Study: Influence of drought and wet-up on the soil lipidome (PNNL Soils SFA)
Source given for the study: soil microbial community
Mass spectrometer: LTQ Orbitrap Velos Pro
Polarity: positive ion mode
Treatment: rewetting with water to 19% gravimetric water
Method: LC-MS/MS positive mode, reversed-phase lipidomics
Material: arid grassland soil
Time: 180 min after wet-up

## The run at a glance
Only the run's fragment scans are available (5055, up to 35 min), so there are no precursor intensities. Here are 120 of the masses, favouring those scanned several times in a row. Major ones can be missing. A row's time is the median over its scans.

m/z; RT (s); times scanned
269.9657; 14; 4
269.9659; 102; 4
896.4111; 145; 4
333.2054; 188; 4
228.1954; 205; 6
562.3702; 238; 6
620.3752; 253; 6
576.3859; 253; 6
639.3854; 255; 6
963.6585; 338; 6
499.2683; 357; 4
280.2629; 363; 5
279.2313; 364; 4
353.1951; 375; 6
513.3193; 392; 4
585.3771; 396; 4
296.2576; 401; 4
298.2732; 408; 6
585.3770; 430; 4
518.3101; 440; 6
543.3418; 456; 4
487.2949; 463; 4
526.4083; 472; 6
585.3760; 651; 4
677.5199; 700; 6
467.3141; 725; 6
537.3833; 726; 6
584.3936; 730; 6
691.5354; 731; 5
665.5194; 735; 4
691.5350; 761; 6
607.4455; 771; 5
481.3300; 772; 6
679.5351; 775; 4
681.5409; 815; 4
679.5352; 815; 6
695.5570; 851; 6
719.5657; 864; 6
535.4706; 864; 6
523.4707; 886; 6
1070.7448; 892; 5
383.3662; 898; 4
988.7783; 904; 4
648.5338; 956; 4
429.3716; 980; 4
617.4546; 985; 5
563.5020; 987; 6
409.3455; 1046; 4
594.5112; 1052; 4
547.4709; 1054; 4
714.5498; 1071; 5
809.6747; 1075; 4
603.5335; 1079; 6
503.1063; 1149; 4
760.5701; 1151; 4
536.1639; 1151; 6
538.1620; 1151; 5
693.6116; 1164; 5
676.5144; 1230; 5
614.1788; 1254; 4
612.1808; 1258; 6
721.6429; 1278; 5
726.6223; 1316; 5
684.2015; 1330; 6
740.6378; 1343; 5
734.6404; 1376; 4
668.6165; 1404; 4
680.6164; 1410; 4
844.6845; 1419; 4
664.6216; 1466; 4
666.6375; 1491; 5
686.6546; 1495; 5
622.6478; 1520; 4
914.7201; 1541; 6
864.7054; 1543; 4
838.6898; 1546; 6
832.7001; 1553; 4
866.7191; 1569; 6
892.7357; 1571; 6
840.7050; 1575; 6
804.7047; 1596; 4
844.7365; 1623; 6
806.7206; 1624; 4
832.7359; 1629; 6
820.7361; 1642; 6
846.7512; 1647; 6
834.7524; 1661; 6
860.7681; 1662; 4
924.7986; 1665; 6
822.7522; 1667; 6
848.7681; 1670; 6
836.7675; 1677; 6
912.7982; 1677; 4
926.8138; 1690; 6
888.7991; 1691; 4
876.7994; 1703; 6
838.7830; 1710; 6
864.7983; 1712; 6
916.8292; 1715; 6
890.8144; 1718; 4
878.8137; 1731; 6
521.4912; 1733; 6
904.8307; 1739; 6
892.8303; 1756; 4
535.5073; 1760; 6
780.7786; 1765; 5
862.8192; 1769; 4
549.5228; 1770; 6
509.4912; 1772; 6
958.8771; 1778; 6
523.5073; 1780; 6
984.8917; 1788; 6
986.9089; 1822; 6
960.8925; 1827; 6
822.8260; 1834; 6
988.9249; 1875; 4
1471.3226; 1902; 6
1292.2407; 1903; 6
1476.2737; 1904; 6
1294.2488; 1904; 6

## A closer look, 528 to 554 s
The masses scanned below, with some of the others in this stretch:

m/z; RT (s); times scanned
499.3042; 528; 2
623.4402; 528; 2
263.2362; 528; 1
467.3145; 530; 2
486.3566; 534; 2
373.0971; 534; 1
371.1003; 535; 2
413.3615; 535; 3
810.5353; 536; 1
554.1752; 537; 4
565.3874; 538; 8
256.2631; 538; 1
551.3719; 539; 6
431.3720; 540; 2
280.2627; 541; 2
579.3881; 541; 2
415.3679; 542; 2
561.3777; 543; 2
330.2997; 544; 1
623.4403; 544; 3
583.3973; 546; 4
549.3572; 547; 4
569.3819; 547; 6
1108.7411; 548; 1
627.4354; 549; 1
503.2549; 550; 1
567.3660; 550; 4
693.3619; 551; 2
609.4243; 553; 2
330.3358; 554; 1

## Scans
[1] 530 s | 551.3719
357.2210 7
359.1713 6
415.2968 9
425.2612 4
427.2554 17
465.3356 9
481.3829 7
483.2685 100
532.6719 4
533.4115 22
Ion formula probably C35H51O5+. A better scan would help confirm this. Much of the strong signal is not assigned to this ion.

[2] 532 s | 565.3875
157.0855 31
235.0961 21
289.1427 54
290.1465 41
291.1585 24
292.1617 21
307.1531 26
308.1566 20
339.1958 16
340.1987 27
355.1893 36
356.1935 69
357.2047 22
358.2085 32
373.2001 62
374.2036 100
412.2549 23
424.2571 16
Ion formula probably C36H53O5+.

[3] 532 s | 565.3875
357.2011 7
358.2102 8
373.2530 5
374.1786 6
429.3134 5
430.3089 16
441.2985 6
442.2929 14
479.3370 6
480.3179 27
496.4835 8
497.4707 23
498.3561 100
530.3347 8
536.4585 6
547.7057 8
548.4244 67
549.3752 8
Ion formula probably C36H53O5+. A better scan would help confirm this. Much of the strong signal is not assigned to this ion.

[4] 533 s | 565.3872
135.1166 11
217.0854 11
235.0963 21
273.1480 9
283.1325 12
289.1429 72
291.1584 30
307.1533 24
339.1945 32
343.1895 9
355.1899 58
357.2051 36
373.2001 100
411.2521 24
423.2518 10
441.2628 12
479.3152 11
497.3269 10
Ion formula probably C36H53O5+.
Fragment ions: 479.3152: C31H43O4+ (C5H10O lost) | 441.2628: C27H37O5+ (C9H16 lost) | 423.2518: C27H35O4+ (C9H18O lost) | 411.2521: C26H35O4+ (C10H18O lost) | 373.2001: C22H29O5+ (C14H24 lost) | 357.2051: C22H29O4+ | 355.1899: C22H27O4+ | 343.1895: C21H27O4+ | 339.1945: C22H27O3+ | 307.1533: C17H23O5+ | 291.1584: C17H23O4+ | 289.1429: C17H21O4+ | 283.1325: C18H19O3+ | 273.1480: C17H21O3+ | 235.0963: C13H15O4+ | 217.0854: C13H13O3+ | 135.1166: C10H15+

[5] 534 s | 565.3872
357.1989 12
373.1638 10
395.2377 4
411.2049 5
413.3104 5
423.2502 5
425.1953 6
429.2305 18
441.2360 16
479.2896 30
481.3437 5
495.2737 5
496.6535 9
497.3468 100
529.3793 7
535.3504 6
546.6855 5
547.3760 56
Ion formula probably C36H53O5+. A better scan would help confirm this. Much of the strong signal is not assigned to this ion.

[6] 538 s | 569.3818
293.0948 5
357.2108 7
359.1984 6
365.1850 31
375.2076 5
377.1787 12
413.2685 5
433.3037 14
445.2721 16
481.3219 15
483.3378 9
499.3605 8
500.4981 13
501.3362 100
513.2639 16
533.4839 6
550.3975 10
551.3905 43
The ion is C35H53O6+. A better scan would help confirm this. Much of the strong signal is not assigned to this ion.

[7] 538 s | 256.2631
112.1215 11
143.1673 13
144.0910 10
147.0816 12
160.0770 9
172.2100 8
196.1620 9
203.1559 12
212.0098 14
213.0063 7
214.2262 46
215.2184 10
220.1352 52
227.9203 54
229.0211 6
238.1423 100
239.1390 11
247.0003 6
Ion formula probably C16H34NO+. A better scan would help confirm this. Much of the strong signal is not assigned to this ion.

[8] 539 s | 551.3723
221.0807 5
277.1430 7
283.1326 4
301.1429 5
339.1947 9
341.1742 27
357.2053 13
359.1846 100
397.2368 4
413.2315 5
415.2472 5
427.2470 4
Likely formula C35H50O5 ([M+H]+, ion C35H51O5+).
Fragment ions: 427.2470: C26H35O5+ (C9H16 lost) | 415.2472: C25H35O5+ (C10H16 lost) | 413.2315: C25H33O5+ (C10H18 lost) | 359.1846: C21H27O5+ (C14H24 lost) | 357.2053: C22H29O4+ (C13H22O lost) | 341.1742: C21H25O4+ | 339.1947: C22H27O3+ | 301.1429: C18H21O4+ | 283.1326: C18H19O3+ | 277.1430: C16H21O4+ | 221.0807: C12H13O4+

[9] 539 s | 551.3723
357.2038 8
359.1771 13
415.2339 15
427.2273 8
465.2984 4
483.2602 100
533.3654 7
Ion formula probably C35H51O5+. A better scan would help confirm this. Much of the strong signal is not assigned to this ion.

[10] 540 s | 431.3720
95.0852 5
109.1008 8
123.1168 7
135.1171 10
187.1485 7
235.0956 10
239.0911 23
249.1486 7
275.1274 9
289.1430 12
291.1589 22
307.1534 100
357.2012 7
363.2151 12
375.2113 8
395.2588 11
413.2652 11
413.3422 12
Ion formula probably C25H51O5+. This ion alone may not settle the call. Much of the strong signal is not assigned to this ion.

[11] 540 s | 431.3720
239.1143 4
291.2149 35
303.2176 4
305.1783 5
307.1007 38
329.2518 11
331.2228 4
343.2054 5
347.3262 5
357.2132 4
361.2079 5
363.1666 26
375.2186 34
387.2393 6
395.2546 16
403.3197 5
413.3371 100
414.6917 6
Ion formula probably C25H51O5+. This ion alone may not settle the call. Much of the strong signal is not assigned to this ion.

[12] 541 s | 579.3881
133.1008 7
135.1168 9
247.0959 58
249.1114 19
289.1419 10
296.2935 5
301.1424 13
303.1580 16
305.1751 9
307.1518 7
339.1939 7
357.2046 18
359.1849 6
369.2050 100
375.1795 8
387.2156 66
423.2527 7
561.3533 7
Fragments with one fitting formula: 135.1168 C10H15+, 133.1008 C10H13+.

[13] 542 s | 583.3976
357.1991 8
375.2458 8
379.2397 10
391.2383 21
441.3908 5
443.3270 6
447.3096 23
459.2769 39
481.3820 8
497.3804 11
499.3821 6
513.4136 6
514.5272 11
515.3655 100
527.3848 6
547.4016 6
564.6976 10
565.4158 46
The ion is C36H55O6+. A better scan would help confirm this. Much of the strong signal is not assigned to this ion.

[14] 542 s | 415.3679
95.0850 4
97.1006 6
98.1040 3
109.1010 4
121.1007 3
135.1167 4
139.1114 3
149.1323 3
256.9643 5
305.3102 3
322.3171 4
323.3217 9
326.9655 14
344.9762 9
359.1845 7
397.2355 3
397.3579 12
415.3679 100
Ion formula probably C25H49O4+. The selected precursor is its M+2 isotope peak.

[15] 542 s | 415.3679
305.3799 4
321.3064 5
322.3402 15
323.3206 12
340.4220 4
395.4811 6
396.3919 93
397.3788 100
Ion formula probably C25H49O4+. The selected precursor is its M+2 isotope peak.

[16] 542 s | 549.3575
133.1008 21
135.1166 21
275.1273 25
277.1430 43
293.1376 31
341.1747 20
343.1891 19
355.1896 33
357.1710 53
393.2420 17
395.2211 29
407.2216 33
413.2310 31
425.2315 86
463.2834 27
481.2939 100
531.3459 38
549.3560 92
Ion formula probably C36H45N4O+. A better scan would help confirm this.
Fragment ions: 549.3560: precursor | 531.3459: C36H43N4+ (H2O lost) | 481.2939: C31H37N4O+ (C5H8 lost) | 463.2834: C31H35N4+ (C5H10O lost) | 425.2315: C27H29N4O+ (C9H16 lost) | 413.2310: C26H29N4O+ (C10H16 lost) | 407.2216: C27H27N4+ (C9H18O lost) | 395.2211: C26H27N4+ (C10H18O lost) | 357.1710: C22H21N4O+ (C14H24 lost) | 355.1896: C23H23N4+ (C13H22O lost) | 341.1747: C22H21N4+ | 277.1430: C17H17N4+ | 275.1273: C17H15N4+ | 135.1166: C10H15+ | 133.1008: C10H13+

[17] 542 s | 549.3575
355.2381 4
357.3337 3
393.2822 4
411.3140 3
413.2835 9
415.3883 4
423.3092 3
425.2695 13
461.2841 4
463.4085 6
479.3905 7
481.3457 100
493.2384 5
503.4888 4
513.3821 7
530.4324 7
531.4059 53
Ion formula probably C36H45N4O+.
Fragment ions: 461.2841: C34H37O+ (C2H8N4 lost) | 425.2695: C28H33N4+ (C8H12O lost) | 413.2835: C30H37O+ (C6H8N4 lost)
Chance of each structure for C36H44N4O [M+H]+: OC12C=C(c3nccc4c3[nH]c3ccccc34)C3CCN(CCCCC=CCC1)CC31CC3C=CCCCCN3C21, p=22% | something else, p=78%

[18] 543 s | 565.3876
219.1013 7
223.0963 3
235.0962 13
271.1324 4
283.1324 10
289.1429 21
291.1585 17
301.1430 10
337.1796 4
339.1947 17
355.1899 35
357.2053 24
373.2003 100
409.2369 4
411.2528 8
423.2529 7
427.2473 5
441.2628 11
Ion formula probably C36H53O5+.
Fragment ions: 441.2628: C27H37O5+ (C9H16 lost) | 427.2473: C26H35O5+ (C10H18 lost) | 423.2529: C27H35O4+ (C9H18O lost) | 411.2528: C26H35O4+ (C10H18O lost) | 409.2369: C26H33O4+ (C10H20O lost) | 373.2003: C22H29O5+ (C14H24 lost) | 357.2053: C22H29O4+ | 355.1899: C22H27O4+ | 339.1947: C22H27O3+ | 301.1430: C18H21O4+ | 291.1585: C17H23O4+ | 289.1429: C17H21O4+ | 283.1324: C18H19O3+ | 235.0962: C13H15O4+ | 219.1013: C13H15O3+

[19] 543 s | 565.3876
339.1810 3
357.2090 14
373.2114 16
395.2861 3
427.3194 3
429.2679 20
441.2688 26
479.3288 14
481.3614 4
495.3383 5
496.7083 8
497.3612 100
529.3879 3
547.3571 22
Ion formula probably C36H53O5+. A better scan would help confirm this.
Fragment ions: 497.3612: C32H49O4+ (C4H4O lost) | 479.3288: C35H43O+

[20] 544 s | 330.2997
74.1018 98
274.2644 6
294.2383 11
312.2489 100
The ion is C19H40NO3+. A better scan would help confirm this. Much of the strong signal is not assigned to this ion.

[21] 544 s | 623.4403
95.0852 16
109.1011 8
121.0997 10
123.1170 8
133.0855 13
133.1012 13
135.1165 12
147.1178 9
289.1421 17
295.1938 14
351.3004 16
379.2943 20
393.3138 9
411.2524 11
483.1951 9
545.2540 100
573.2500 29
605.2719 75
Fragments with one fitting formula: 135.1165 C10H15+, 133.1012 C10H13+, 133.0855 C6H13O3+, 123.1170 C9H15+, 109.1011 C8H13+, 95.0852 C7H11+.

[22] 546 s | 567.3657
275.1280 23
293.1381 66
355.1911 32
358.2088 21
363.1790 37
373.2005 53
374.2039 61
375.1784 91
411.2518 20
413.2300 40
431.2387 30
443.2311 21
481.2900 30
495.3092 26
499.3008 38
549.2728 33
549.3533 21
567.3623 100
Unassigned.

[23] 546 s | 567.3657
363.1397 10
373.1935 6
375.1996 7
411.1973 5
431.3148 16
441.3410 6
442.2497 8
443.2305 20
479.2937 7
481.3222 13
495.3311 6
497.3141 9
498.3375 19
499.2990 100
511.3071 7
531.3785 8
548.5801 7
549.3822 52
Ion formula probably C35H51O6+. A better scan would help confirm this. Much of the strong signal is not assigned to this ion.

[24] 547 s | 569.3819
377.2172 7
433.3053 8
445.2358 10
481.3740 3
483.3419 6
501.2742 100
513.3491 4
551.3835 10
The ion is C35H53O6+. A better scan would help confirm this. Much of the strong signal is not assigned to this ion.

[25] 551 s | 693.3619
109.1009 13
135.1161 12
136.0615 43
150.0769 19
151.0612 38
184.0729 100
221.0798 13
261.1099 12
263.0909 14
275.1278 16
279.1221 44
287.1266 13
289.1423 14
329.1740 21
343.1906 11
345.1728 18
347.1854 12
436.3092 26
Fragments with one fitting formula: 151.0612 C6H7N4O+, 150.0769 C6H8N5+, 136.0615 C5H6N5+, 135.1161 C10H15+, 109.1009 C8H13+.

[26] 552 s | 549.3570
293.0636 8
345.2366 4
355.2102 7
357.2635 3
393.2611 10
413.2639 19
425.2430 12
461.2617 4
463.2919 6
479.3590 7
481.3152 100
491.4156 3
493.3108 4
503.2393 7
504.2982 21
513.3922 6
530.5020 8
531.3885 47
Ion formula probably C36H45N4O+. A better scan would help confirm this. Much of the strong signal is not assigned to this ion.

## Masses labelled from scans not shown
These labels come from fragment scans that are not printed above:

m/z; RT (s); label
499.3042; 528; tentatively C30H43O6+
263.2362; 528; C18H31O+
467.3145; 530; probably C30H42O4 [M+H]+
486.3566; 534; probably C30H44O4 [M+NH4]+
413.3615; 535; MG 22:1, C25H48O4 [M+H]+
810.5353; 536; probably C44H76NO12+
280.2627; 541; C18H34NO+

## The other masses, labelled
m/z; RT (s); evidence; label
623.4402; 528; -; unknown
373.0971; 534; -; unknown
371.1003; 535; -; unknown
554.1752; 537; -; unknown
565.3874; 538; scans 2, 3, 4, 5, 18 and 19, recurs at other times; tentatively C36H53O5+ (perhaps background, or a peak's tail)
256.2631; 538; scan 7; tentatively C16H34NO+ (the spectrum may be mixed)
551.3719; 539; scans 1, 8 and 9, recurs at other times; probably C35H50O5 [M+H]+ (perhaps background, or a peak's tail)
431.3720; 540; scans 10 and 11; tentatively C25H51O5+ (the spectrum may be mixed)
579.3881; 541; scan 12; unknown
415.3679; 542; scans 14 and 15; perhaps an isotope peak of C25H49O4+
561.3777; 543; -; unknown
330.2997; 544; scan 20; probably C19H40NO3+ (the spectrum may be mixed)
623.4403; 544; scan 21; unknown
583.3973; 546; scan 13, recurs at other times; probably C36H55O6+ (the spectrum may be mixed) (perhaps background, or a peak's tail)
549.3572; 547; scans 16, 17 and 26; tentatively C36H45N4O+
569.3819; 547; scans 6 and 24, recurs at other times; probably C35H53O6+ (the spectrum may be mixed) (perhaps background, or a peak's tail)
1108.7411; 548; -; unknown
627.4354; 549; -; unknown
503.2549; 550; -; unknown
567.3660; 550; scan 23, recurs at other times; tentatively C35H51O6+ (the spectrum may be mixed) (perhaps background, or a peak's tail)
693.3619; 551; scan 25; unknown
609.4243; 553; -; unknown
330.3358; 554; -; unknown